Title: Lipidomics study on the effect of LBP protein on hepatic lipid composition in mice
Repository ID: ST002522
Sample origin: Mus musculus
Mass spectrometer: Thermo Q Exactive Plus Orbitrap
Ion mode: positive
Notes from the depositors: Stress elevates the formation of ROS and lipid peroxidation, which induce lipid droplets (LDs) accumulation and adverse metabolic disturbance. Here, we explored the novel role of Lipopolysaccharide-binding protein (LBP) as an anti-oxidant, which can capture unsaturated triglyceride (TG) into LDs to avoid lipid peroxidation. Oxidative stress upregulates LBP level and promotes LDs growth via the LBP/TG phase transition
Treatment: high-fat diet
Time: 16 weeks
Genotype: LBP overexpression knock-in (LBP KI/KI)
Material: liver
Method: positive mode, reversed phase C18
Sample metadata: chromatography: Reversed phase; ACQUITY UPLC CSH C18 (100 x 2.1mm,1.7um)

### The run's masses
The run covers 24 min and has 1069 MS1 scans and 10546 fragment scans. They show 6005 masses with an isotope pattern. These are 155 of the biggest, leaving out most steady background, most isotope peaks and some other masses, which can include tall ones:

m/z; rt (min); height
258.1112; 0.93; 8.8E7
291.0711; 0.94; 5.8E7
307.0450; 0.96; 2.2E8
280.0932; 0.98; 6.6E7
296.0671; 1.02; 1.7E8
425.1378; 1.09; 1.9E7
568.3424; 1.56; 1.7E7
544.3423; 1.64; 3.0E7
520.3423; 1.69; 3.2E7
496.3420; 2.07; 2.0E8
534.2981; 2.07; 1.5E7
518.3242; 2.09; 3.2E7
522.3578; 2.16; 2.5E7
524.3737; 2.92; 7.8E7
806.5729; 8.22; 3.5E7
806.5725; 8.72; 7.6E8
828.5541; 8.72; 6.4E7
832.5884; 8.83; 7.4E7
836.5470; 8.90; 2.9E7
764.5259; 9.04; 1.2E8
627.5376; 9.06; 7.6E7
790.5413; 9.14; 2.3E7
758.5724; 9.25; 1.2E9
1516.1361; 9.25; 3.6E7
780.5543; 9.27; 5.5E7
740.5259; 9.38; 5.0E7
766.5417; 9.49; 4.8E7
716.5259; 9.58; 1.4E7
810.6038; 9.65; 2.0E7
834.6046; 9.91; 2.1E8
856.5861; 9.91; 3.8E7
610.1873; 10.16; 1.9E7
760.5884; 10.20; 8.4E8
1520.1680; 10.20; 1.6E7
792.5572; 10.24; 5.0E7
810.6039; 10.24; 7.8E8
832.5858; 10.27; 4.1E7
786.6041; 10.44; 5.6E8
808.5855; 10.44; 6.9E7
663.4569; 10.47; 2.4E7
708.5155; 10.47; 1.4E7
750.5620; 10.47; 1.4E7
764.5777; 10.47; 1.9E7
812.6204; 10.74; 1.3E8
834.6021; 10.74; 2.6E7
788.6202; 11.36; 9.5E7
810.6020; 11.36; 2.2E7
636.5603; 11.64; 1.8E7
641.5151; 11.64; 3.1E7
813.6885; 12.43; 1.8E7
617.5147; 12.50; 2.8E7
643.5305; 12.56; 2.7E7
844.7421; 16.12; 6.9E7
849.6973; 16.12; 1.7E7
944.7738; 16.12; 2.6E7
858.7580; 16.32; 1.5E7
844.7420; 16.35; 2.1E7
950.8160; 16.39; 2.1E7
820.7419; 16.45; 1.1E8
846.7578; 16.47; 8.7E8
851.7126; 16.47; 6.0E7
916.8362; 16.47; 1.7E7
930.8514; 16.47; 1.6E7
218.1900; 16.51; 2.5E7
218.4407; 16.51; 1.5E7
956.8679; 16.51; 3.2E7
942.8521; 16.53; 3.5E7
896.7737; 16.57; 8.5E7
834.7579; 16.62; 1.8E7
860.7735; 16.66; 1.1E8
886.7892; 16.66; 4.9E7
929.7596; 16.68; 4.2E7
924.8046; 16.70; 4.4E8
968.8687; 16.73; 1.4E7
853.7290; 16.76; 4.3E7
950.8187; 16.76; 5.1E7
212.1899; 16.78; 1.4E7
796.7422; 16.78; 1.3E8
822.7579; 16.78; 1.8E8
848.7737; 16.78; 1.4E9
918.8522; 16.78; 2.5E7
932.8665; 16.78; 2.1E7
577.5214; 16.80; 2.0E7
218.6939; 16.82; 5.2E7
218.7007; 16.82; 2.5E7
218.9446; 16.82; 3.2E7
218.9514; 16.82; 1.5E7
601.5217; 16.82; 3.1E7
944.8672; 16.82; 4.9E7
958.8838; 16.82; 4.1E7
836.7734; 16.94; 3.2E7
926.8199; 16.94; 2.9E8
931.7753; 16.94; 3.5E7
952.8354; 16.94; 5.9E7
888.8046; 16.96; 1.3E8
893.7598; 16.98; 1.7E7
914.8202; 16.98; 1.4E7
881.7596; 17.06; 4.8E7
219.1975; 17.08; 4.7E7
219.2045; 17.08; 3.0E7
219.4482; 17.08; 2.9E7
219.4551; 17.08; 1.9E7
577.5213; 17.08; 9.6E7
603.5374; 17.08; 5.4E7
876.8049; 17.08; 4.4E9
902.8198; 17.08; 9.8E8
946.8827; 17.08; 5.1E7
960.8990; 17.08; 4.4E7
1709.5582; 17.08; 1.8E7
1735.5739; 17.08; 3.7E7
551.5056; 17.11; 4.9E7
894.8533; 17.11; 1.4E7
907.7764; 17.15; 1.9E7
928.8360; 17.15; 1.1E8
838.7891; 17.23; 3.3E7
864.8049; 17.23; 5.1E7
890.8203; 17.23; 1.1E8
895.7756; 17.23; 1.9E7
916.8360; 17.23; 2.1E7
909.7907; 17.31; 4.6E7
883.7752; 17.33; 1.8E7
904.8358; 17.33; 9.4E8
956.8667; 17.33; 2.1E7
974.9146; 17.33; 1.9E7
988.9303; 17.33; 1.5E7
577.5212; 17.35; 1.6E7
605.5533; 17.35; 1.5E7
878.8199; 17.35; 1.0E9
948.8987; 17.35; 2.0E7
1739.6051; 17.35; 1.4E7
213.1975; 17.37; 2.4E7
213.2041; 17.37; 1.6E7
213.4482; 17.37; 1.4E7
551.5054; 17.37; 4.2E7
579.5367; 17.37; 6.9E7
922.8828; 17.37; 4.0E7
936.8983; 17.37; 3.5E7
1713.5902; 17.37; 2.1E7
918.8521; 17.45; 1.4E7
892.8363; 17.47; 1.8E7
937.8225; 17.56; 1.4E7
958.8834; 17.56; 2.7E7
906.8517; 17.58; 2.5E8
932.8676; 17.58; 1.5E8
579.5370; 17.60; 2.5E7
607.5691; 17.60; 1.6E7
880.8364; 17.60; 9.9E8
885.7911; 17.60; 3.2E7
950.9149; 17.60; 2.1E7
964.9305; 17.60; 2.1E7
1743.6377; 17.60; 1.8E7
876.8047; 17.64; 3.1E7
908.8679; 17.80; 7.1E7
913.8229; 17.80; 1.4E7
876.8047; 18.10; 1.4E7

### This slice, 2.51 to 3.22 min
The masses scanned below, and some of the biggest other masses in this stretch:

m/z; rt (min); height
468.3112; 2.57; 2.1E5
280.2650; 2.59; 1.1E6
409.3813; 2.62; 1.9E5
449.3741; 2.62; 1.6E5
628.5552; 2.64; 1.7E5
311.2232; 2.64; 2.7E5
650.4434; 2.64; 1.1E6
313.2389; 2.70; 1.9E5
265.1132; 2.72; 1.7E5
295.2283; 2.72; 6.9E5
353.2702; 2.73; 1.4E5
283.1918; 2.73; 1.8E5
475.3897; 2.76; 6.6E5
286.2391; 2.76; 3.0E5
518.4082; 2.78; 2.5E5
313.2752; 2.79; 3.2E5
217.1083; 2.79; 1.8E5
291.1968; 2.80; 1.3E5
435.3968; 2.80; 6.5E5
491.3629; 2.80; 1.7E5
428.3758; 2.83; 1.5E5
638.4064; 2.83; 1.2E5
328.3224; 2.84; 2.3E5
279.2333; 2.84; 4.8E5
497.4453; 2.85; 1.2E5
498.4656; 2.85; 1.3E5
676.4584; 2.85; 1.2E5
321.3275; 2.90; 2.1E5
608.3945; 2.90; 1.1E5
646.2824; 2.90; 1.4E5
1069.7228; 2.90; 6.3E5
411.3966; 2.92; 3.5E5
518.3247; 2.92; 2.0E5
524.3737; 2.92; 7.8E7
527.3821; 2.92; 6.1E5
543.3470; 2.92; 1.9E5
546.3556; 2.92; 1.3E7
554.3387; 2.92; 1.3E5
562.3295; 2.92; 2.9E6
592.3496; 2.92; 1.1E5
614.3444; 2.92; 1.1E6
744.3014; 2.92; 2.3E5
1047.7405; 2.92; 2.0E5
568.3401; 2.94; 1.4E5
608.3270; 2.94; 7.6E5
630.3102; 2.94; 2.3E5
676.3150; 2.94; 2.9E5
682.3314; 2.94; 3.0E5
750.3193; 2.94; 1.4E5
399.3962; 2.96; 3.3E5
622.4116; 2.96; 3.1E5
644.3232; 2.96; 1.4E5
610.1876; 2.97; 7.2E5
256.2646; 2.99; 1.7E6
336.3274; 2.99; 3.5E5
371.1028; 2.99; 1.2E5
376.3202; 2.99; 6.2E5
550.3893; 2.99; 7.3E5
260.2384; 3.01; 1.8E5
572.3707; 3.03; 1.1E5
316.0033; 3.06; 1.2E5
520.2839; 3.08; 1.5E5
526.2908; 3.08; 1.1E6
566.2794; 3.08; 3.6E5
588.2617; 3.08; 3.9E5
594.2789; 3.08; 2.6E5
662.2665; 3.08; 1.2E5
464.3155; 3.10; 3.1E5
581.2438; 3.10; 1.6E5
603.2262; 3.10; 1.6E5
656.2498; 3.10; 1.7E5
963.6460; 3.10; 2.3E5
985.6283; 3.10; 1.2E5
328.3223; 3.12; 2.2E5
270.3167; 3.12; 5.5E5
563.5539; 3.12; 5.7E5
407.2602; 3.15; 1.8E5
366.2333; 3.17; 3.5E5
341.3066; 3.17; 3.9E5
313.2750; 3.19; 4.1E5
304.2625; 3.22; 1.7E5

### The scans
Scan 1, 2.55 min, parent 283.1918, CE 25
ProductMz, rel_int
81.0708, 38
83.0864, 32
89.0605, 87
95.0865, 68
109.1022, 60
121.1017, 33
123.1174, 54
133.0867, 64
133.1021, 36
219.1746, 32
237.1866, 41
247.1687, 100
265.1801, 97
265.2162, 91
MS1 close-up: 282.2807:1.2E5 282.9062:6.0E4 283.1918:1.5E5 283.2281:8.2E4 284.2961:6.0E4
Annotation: Ion formula C16H27O4+; adduct and structure open. (p = 0.99) The spectrum may be mixed.
Peak assignments:
- 237.1866 = C15H25O2+ loss of CH2O2
- 133.1021 = C10H13+
- 123.1174 = C9H15+
- 121.1017 = C9H13+
- 109.1022 = C8H13+
- 95.0865 = C7H11+
- 83.0864 = C6H11+
- 81.0708 = C6H9+

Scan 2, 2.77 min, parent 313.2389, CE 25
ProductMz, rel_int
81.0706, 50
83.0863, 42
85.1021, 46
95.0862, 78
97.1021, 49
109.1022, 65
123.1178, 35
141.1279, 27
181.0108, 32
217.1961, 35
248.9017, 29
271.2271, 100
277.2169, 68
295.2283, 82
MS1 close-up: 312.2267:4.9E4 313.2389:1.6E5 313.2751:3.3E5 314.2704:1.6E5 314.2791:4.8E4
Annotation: Ion formula C18H33O4+; adduct and structure open. (p = 0.99) The spectrum may be mixed.
Peak assignments:
- 295.2283 = C18H31O3+ loss of H2O
- 217.1961 = C16H25+
- 141.1279 = C9H17O+
- 123.1178 = C9H15+
- 109.1022 = C8H13+
- 97.1021 = C7H13+
- 95.0862 = C7H11+
- 85.1021 = C6H13+
- 83.0863 = C6H11+
- 81.0706 = C6H9+

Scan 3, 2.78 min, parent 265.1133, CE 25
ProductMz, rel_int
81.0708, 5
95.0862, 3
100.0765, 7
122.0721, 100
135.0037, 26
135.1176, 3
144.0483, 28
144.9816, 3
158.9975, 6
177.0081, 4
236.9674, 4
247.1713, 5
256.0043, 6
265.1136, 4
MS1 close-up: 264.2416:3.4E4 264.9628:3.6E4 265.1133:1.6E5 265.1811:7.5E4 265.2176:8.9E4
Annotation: Tentative composition C12H17N4OS+. (p = 0.90) The spectrum may be mixed.
Peak assignments:
- 265.1136 = precursor
- 144.0483 = C6H10NOS+
- 122.0721 = C6H8N3+
- 100.0765 = C5H10NO+
- 81.0708 = C6H9+

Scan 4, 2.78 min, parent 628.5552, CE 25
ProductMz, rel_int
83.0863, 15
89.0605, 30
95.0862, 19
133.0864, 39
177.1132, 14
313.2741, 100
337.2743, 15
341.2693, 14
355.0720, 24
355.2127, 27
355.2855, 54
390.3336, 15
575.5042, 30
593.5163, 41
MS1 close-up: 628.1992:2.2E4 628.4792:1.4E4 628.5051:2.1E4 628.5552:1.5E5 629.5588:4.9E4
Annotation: Tentative composition C37H74NO6+. A better scan would help confirm this.

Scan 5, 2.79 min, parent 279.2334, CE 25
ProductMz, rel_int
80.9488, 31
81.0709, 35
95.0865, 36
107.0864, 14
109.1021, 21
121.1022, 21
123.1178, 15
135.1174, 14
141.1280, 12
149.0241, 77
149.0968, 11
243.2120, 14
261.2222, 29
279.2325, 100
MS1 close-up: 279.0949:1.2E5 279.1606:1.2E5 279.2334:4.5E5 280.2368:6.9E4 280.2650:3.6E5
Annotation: Ion formula C18H31O2+; adduct and structure open. (p = 1.00).
Peak assignments:
- 279.2325 = precursor
- 243.2120 = C18H27+ loss of 2 H2O
- 149.0968 = C10H13O+
- 141.1280 = C9H17O+
- 135.1174 = C10H15+
- 123.1178 = C9H15+
- 121.1022 = C9H13+
- 109.1021 = C8H13+
- 107.0864 = C8H11+
- 95.0865 = C7H11+
- 81.0709 = C6H9+

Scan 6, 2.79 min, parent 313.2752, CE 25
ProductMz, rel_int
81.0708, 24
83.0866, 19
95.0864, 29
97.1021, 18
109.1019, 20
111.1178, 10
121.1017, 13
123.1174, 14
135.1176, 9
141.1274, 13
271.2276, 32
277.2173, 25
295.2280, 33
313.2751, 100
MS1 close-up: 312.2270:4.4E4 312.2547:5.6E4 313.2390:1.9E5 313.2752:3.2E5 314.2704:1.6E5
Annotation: Ion formula C19H37O3+; adduct and structure open. Possibly formed in the source. (p = 0.99) The spectrum may be mixed.
Peak assignments:
- 313.2751 = precursor
- 135.1176 = C10H15+
- 123.1174 = C9H15+
- 121.1017 = C9H13+
- 111.1178 = C8H15+
- 109.1019 = C8H13+
- 97.1021 = C7H13+
- 95.0864 = C7H11+
- 83.0866 = C6H11+
- 81.0708 = C6H9+

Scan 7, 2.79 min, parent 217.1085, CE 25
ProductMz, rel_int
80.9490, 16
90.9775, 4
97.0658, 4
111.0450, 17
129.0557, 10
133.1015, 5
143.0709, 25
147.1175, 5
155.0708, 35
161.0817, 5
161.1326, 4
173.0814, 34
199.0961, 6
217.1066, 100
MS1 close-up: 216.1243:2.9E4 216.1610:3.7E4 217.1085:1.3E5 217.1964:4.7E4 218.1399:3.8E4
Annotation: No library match. No formula scored well. Fragments with one fitting formula: 147.1175 C11H15+, 129.0557 C6H9O3+, 111.0450 C6H7O2+, 97.0658 C6H9O+.

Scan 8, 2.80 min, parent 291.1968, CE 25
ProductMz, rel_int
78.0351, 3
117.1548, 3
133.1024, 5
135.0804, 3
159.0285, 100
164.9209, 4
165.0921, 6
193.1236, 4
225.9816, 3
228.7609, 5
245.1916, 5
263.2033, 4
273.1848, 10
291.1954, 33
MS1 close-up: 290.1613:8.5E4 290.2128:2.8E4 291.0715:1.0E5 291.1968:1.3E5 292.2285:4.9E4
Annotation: Ion formula C18H27O3+; adduct and structure open. Another ion of the same compound would help confirm this. Some main peaks are unassigned, so the spectrum may be mixed. The spectrum may be mixed.

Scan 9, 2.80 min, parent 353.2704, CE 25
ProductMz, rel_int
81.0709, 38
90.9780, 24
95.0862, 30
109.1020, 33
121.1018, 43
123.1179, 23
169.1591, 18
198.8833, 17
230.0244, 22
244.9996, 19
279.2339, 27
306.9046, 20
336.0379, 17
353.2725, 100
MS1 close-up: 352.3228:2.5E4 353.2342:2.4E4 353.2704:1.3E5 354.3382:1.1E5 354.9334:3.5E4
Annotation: Tentatively the lipid MG 18:3 (C21H36O4, [M+H]+). (p = 0.67).
Peak assignments:
- 353.2725 = precursor
- 279.2339 = C18H31O2+ loss of C3H6O2
- 123.1179 = C9H15+
- 121.1018 = C9H13+
- 109.1020 = C8H13+
- 95.0862 = C7H11+
- 81.0709 = C6H9+

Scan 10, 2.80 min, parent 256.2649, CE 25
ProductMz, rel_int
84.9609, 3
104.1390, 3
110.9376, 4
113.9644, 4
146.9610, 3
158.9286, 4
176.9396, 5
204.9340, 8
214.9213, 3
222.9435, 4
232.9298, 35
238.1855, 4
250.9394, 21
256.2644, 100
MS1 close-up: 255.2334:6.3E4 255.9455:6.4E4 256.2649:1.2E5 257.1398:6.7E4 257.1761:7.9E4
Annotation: Reads as inorganic or metal-containing ion. (p = 0.80) The spectrum may be mixed.

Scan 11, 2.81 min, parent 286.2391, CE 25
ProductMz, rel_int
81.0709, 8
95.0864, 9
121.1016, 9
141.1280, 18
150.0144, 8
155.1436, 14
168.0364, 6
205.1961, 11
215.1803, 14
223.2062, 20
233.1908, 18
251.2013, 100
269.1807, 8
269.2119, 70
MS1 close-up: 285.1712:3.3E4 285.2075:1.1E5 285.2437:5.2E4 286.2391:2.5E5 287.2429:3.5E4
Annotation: Tentative composition C16H32NO3+. A better scan would help confirm this.

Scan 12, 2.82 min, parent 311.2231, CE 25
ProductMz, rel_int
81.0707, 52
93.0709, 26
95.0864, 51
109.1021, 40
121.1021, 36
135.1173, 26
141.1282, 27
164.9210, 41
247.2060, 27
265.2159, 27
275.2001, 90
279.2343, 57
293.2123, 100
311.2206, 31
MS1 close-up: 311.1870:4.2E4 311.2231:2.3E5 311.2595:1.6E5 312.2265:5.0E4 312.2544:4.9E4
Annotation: Ion formula C18H31O4+; adduct and structure open. (p = 1.00) The spectrum may be mixed.
Peak assignments:
- 311.2206 = precursor
- 141.1282 = C9H17O+
- 135.1173 = C10H15+
- 121.1021 = C9H13+
- 109.1021 = C8H13+
- 95.0864 = C7H11+
- 93.0709 = C7H9+
- 81.0707 = C6H9+

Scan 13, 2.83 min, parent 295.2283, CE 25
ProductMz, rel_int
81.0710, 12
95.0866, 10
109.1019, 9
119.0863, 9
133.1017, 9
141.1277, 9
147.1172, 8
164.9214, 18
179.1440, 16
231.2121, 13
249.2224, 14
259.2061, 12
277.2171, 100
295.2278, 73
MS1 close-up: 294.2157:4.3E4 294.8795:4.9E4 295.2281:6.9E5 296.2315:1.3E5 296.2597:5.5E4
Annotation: Ion formula C18H31O3+; adduct and structure open.

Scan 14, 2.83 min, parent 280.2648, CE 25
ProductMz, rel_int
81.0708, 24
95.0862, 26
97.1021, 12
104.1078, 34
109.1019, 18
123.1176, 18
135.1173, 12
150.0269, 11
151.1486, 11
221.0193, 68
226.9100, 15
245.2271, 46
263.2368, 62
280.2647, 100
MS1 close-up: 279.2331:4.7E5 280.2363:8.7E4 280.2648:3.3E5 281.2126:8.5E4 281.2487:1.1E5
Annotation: Tentative composition C18H34NO+.

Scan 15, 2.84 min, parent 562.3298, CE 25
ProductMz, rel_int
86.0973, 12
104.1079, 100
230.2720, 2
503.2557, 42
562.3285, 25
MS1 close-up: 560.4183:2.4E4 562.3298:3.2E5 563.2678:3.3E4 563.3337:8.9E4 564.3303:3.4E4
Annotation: Tentatively the lipid LPC 18:0 (C26H54NO7P, [M+K]+). (p = 0.56).
Peak assignments:
- 562.3285 = precursor
- 503.2557 = C23H45KO7P+ loss of C3H9N
- 104.1079 = C5H14NO+
- 86.0973 = C5H12N+

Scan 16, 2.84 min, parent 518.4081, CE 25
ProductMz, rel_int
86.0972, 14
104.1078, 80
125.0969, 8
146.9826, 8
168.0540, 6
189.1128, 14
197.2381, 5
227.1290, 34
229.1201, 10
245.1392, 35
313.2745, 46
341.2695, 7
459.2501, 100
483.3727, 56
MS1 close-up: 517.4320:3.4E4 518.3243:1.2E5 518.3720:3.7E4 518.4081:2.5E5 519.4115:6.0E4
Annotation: Tentative composition C28H56NO7+. (p = 0.65).
Peak assignments:
- 483.3727 = C28H51O6+ loss of H2O + NH3
- 227.1290 = C12H19O4+
- 189.1128 = C9H17O4+
- 125.0969 = C8H13O+

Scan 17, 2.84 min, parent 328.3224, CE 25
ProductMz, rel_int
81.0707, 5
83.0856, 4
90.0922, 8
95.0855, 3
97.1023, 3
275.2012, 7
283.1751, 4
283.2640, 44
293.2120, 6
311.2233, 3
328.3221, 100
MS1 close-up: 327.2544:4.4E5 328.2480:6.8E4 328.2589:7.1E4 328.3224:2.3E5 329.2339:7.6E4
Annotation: Tentative composition C20H42NO2+. The call may need more than this one scan.

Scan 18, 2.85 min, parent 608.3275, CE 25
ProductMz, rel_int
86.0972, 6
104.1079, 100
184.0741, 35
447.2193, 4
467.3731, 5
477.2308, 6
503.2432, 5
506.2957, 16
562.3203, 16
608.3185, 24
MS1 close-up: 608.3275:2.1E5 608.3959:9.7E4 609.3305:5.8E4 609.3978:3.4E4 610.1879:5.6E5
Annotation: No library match. No formula scored well. Fragments with one fitting formula: 104.1079 C5H14NO+, 86.0972 C5H12N+. Often a marker: 104.1079 (choline); isomers are possible.

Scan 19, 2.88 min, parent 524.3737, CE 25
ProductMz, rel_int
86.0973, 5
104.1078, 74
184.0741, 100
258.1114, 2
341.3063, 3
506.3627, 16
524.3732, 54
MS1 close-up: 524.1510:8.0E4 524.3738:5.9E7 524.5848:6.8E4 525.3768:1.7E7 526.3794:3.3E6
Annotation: Elutes with scan 15, and together they fit one molecule, C26H54NO7P, as [M+K]+ there and [M+H]+ here. Level 3: LPC 18:0 | C26H54NO7P | [M+H]+.
Peak assignments:
- 524.3732 = precursor
- 506.3627 = C26H53NO6P+ loss of H2O
- 184.0741 = C5H15NO4P+
- 104.1078 = C5H14NO+
- 86.0973 = C5H12N+

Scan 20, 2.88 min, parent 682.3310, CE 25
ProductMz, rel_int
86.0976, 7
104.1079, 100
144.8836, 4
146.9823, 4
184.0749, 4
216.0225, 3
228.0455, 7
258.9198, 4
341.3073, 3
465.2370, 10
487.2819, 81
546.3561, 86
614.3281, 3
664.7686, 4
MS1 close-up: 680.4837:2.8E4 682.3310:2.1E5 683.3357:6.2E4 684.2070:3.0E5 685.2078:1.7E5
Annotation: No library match. No formula scored well. Fragments with one fitting formula: 104.1079 C5H14NO+, 86.0976 C5H12N+. Often a marker: 104.1079 (choline); isomers are possible.

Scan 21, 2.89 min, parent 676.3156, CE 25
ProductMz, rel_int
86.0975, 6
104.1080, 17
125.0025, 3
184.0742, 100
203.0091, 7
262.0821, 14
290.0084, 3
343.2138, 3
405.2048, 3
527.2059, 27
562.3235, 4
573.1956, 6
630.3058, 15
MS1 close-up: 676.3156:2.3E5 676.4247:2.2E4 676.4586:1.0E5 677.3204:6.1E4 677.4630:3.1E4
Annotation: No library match. No formula scored well. Fragments with one fitting formula: 104.1080 C5H14NO+, 86.0975 C5H12N+. Often a marker: 104.1080 (choline); isomers are possible.

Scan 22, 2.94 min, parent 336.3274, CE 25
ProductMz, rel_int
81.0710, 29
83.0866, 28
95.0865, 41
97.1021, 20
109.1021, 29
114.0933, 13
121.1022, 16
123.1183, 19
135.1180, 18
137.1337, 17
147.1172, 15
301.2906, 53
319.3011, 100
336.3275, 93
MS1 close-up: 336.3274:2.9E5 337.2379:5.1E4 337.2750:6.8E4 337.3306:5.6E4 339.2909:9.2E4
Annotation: Ion formula C22H42NO+; adduct and structure open. (p = 0.99).
Peak assignments:
- 336.3275 = precursor
- 319.3011 = C22H39O+ loss of NH3
- 301.2906 = C22H37+ loss of H2O + NH3
- 147.1172 = C11H15+
- 137.1337 = C10H17+
- 135.1180 = C10H15+
- 123.1183 = C9H15+
- 121.1022 = C9H13+
- 109.1021 = C8H13+
- 97.1021 = C7H13+
- 95.0865 = C7H11+
- 83.0866 = C6H11+
- 81.0710 = C6H9+

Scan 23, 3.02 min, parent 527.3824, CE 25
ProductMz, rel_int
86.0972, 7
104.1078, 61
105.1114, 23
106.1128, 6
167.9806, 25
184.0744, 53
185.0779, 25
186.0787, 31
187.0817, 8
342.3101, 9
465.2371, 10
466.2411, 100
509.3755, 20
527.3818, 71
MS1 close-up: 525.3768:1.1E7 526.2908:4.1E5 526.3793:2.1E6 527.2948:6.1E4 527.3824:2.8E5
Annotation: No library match. No formula scored well. Fragments with one fitting formula: 104.1078 C5H14NO+, 86.0972 C5H12N+. Often a marker: 104.1078 (choline); isomers are possible.

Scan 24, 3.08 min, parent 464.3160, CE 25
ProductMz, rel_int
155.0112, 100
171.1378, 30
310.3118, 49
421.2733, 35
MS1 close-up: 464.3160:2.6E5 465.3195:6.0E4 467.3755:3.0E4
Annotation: Probably LPE 18:0, C23H48NO7P, as [M+H-H2O]+. (p = 0.74).
Peak assignments:
- 421.2733 = C21H42O6P+ loss of C2H5N
- 310.3118 = C20H40NO+
- 155.0112 = C3H8O5P+

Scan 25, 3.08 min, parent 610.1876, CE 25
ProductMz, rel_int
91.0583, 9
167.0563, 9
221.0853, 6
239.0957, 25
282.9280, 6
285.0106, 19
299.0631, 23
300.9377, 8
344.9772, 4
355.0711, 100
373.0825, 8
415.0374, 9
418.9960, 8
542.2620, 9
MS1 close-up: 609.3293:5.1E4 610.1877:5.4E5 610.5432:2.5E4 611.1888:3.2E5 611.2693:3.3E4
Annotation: Reads as siloxane background ion. (p = 0.95)

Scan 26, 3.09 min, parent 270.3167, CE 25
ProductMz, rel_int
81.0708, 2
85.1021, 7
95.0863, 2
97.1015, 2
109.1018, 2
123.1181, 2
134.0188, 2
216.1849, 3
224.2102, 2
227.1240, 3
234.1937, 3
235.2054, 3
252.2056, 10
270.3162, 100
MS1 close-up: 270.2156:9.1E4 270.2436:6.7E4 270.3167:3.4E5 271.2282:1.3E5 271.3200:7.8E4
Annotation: Ion formula C18H40N+; adduct and structure open.

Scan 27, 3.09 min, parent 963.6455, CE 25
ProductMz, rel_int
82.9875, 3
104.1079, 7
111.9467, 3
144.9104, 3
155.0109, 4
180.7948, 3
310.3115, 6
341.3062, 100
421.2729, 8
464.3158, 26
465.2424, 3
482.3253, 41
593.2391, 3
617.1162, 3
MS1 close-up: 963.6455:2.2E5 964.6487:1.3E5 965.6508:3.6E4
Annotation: Comes out with scan 24, and the two masses fit one molecule, C23H48NO7P, as [M+H-H2O]+ there and [2M+H]+ here. The ion is then C46H97N2O14P2+.

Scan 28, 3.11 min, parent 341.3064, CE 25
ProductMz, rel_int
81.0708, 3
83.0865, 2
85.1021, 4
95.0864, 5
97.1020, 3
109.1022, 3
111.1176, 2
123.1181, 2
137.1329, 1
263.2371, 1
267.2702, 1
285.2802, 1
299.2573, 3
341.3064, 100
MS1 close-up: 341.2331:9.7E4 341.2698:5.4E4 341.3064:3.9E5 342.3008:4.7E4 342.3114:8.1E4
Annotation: Probably MG 18:0, C21H42O4, as [M+H-H2O]+. (p = 0.87).
Peak assignments:
- 341.3064 = precursor
- 285.2802 = C18H37O2+ loss of C3H4O
- 267.2702 = C18H35O+ loss of C3H6O2
- 137.1329 = C10H17+
- 123.1181 = C9H15+
- 111.1176 = C8H15+
- 109.1022 = C8H13+
- 97.1020 = C7H13+
- 95.0864 = C7H11+
- 85.1021 = C6H13+
- 83.0865 = C6H11+
- 81.0708 = C6H9+

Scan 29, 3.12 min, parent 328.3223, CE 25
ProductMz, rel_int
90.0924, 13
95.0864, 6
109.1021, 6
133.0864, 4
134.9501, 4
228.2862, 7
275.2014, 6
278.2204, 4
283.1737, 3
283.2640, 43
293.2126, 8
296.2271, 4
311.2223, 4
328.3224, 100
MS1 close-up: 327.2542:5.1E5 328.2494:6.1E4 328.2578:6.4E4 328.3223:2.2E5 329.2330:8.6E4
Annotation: Tentative composition C20H42NO2+. The call may need more than this one scan.

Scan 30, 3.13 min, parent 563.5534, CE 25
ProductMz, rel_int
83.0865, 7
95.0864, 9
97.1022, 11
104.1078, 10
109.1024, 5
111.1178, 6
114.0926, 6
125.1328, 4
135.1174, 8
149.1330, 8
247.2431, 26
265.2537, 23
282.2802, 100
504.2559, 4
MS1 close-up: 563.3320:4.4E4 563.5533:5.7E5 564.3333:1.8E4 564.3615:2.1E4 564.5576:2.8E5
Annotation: Ion formula C36H71N2O2+; adduct and structure open.

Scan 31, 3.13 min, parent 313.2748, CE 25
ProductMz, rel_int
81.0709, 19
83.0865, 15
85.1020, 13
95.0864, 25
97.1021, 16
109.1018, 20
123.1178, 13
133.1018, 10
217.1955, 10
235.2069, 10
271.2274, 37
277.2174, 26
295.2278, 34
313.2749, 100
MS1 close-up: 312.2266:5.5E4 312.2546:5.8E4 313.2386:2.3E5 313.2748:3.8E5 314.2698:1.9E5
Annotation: Ion formula C19H37O3+; adduct and structure open. Possibly formed in the source. (p = 0.99) The spectrum may be mixed.
Peak assignments:
- 313.2749 = precursor
- 235.2069 = C16H27O+
- 133.1018 = C10H13+
- 123.1178 = C9H15+
- 109.1018 = C8H13+
- 97.1021 = C7H13+
- 95.0864 = C7H11+
- 85.1020 = C6H13+
- 83.0865 = C6H11+
- 81.0709 = C6H9+

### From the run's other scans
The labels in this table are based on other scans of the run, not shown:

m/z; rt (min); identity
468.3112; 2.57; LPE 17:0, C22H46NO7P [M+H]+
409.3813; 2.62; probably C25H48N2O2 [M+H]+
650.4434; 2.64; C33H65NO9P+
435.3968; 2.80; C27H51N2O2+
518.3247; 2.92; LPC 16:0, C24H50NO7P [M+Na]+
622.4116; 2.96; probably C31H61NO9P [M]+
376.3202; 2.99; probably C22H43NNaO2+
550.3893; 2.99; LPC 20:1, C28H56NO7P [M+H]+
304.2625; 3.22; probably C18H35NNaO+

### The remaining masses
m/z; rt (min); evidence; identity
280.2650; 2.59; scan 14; tentatively C18H34NO+
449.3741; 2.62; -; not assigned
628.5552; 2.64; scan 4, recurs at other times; tentatively C37H74NO6+ (perhaps background, or a peak's tail)
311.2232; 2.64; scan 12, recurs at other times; C18H31O4+ (the spectrum may be mixed) (perhaps background, or a peak's tail)
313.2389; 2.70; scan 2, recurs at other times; C18H33O4+ (the spectrum may be mixed) (perhaps background, or a peak's tail)
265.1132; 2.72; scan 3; tentatively C12H17N4OS+ (the spectrum may be mixed)
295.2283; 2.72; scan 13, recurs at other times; probably C18H31O3+ (perhaps background, or a peak's tail)
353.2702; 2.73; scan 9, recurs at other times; tentatively MG 18:3, C21H36O4 [M+H]+ (perhaps background, or a peak's tail)
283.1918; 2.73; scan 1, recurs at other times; C16H27O4+ (the spectrum may be mixed) (perhaps background, or a peak's tail)
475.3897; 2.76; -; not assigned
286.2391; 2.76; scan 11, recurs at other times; tentatively C16H32NO3+ (perhaps background, or a peak's tail)
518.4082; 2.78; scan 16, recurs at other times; tentatively C28H56NO7+ (perhaps background, or a peak's tail)
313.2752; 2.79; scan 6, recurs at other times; C19H37O3+ (the spectrum may be mixed) (perhaps background, or a peak's tail)
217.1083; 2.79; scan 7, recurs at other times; not assigned (perhaps background, or a peak's tail)
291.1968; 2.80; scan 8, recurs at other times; probably C18H27O3+ (the spectrum may be mixed) (perhaps background, or a peak's tail)
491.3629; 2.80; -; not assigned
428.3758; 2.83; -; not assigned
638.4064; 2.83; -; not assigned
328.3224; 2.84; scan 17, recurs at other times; tentatively C20H42NO2+ (perhaps background, or a peak's tail)
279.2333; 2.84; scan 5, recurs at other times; C18H31O2+ (perhaps background, or a peak's tail)
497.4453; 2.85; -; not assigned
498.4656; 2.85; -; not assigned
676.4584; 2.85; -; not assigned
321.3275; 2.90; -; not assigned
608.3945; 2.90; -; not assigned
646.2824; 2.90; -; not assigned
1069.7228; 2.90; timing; probably [2M+Na]+ of the molecule that gives 524.3737 (LPC 18:0)
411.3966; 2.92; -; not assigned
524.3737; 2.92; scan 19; LPC 18:0, C26H54NO7P [M+H]+
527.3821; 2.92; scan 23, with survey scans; probably an isotope peak of 524.3737
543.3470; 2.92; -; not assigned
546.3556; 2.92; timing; probably [M+Na]+ of the molecule that gives 524.3737 (LPC 18:0)
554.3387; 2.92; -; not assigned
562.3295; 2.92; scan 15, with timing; probably [M+K]+ of the molecule that gives 524.3737 (LPC 18:0)
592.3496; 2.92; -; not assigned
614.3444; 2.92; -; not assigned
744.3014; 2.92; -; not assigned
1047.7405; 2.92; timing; probably [2M+H]+ of the molecule that gives 524.3737 (LPC 18:0)
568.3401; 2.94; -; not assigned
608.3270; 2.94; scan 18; not assigned
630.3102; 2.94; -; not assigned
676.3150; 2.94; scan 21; not assigned
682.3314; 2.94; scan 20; not assigned
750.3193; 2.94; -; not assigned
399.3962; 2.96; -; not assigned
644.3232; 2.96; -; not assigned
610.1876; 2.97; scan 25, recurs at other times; probably a siloxane background ion (perhaps background, or a peak's tail)
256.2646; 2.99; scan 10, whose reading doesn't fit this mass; not assigned
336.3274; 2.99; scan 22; C22H42NO+
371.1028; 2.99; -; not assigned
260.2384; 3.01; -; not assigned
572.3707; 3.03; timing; probably [M+Na]+ of the molecule that gives 550.3893 (LPC 20:1)
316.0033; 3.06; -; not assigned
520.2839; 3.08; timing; probably [M+K]+ of the molecule that gives 464.3155 (likely LPE 18:0)
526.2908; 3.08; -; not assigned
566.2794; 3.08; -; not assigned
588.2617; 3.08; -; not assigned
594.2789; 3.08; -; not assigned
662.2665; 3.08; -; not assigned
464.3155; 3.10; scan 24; likely LPE 18:0, C23H48NO7P [M+H-H2O]+
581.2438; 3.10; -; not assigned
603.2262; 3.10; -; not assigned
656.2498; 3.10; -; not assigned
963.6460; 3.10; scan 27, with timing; probably [2M+H]+ of the molecule that gives 464.3155 (likely LPE 18:0)
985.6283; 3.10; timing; probably [2M+Na]+ of the molecule that gives 464.3155 (likely LPE 18:0)
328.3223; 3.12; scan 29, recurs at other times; tentatively C20H42NO2+ (perhaps background, or a peak's tail)
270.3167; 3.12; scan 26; probably C18H40N+
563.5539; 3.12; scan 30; probably C36H71N2O2+
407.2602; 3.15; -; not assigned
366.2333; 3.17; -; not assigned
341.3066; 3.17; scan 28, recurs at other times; likely MG 18:0, C21H42O4 [M+H-H2O]+ (perhaps background, or a peak's tail)
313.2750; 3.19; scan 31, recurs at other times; C19H37O3+ (the spectrum may be mixed) (perhaps background, or a peak's tail)

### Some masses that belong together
- At 2.92 min, 5 masses probably come from one molecule, LPC 18:0 (C26H54NO7P): 524.3737 [M+H]+, 546.3556 [M+Na]+, 562.3295 [M+K]+, 1047.7405 [2M+H]+ and 1069.7228 [2M+Na]+.
- At 2.99 min, 2 masses probably come from one molecule, LPC 20:1 (C28H56NO7P): 550.3893 [M+H]+ and 572.3707 [M+Na]+.
- At 3.10 min, 4 masses probably come from one molecule, likely LPE 18:0 (C23H48NO7P): 464.3155 [M+H-H2O]+, 520.2839 [M+K]+, 963.6460 [2M+H]+ and 985.6283 [2M+Na]+.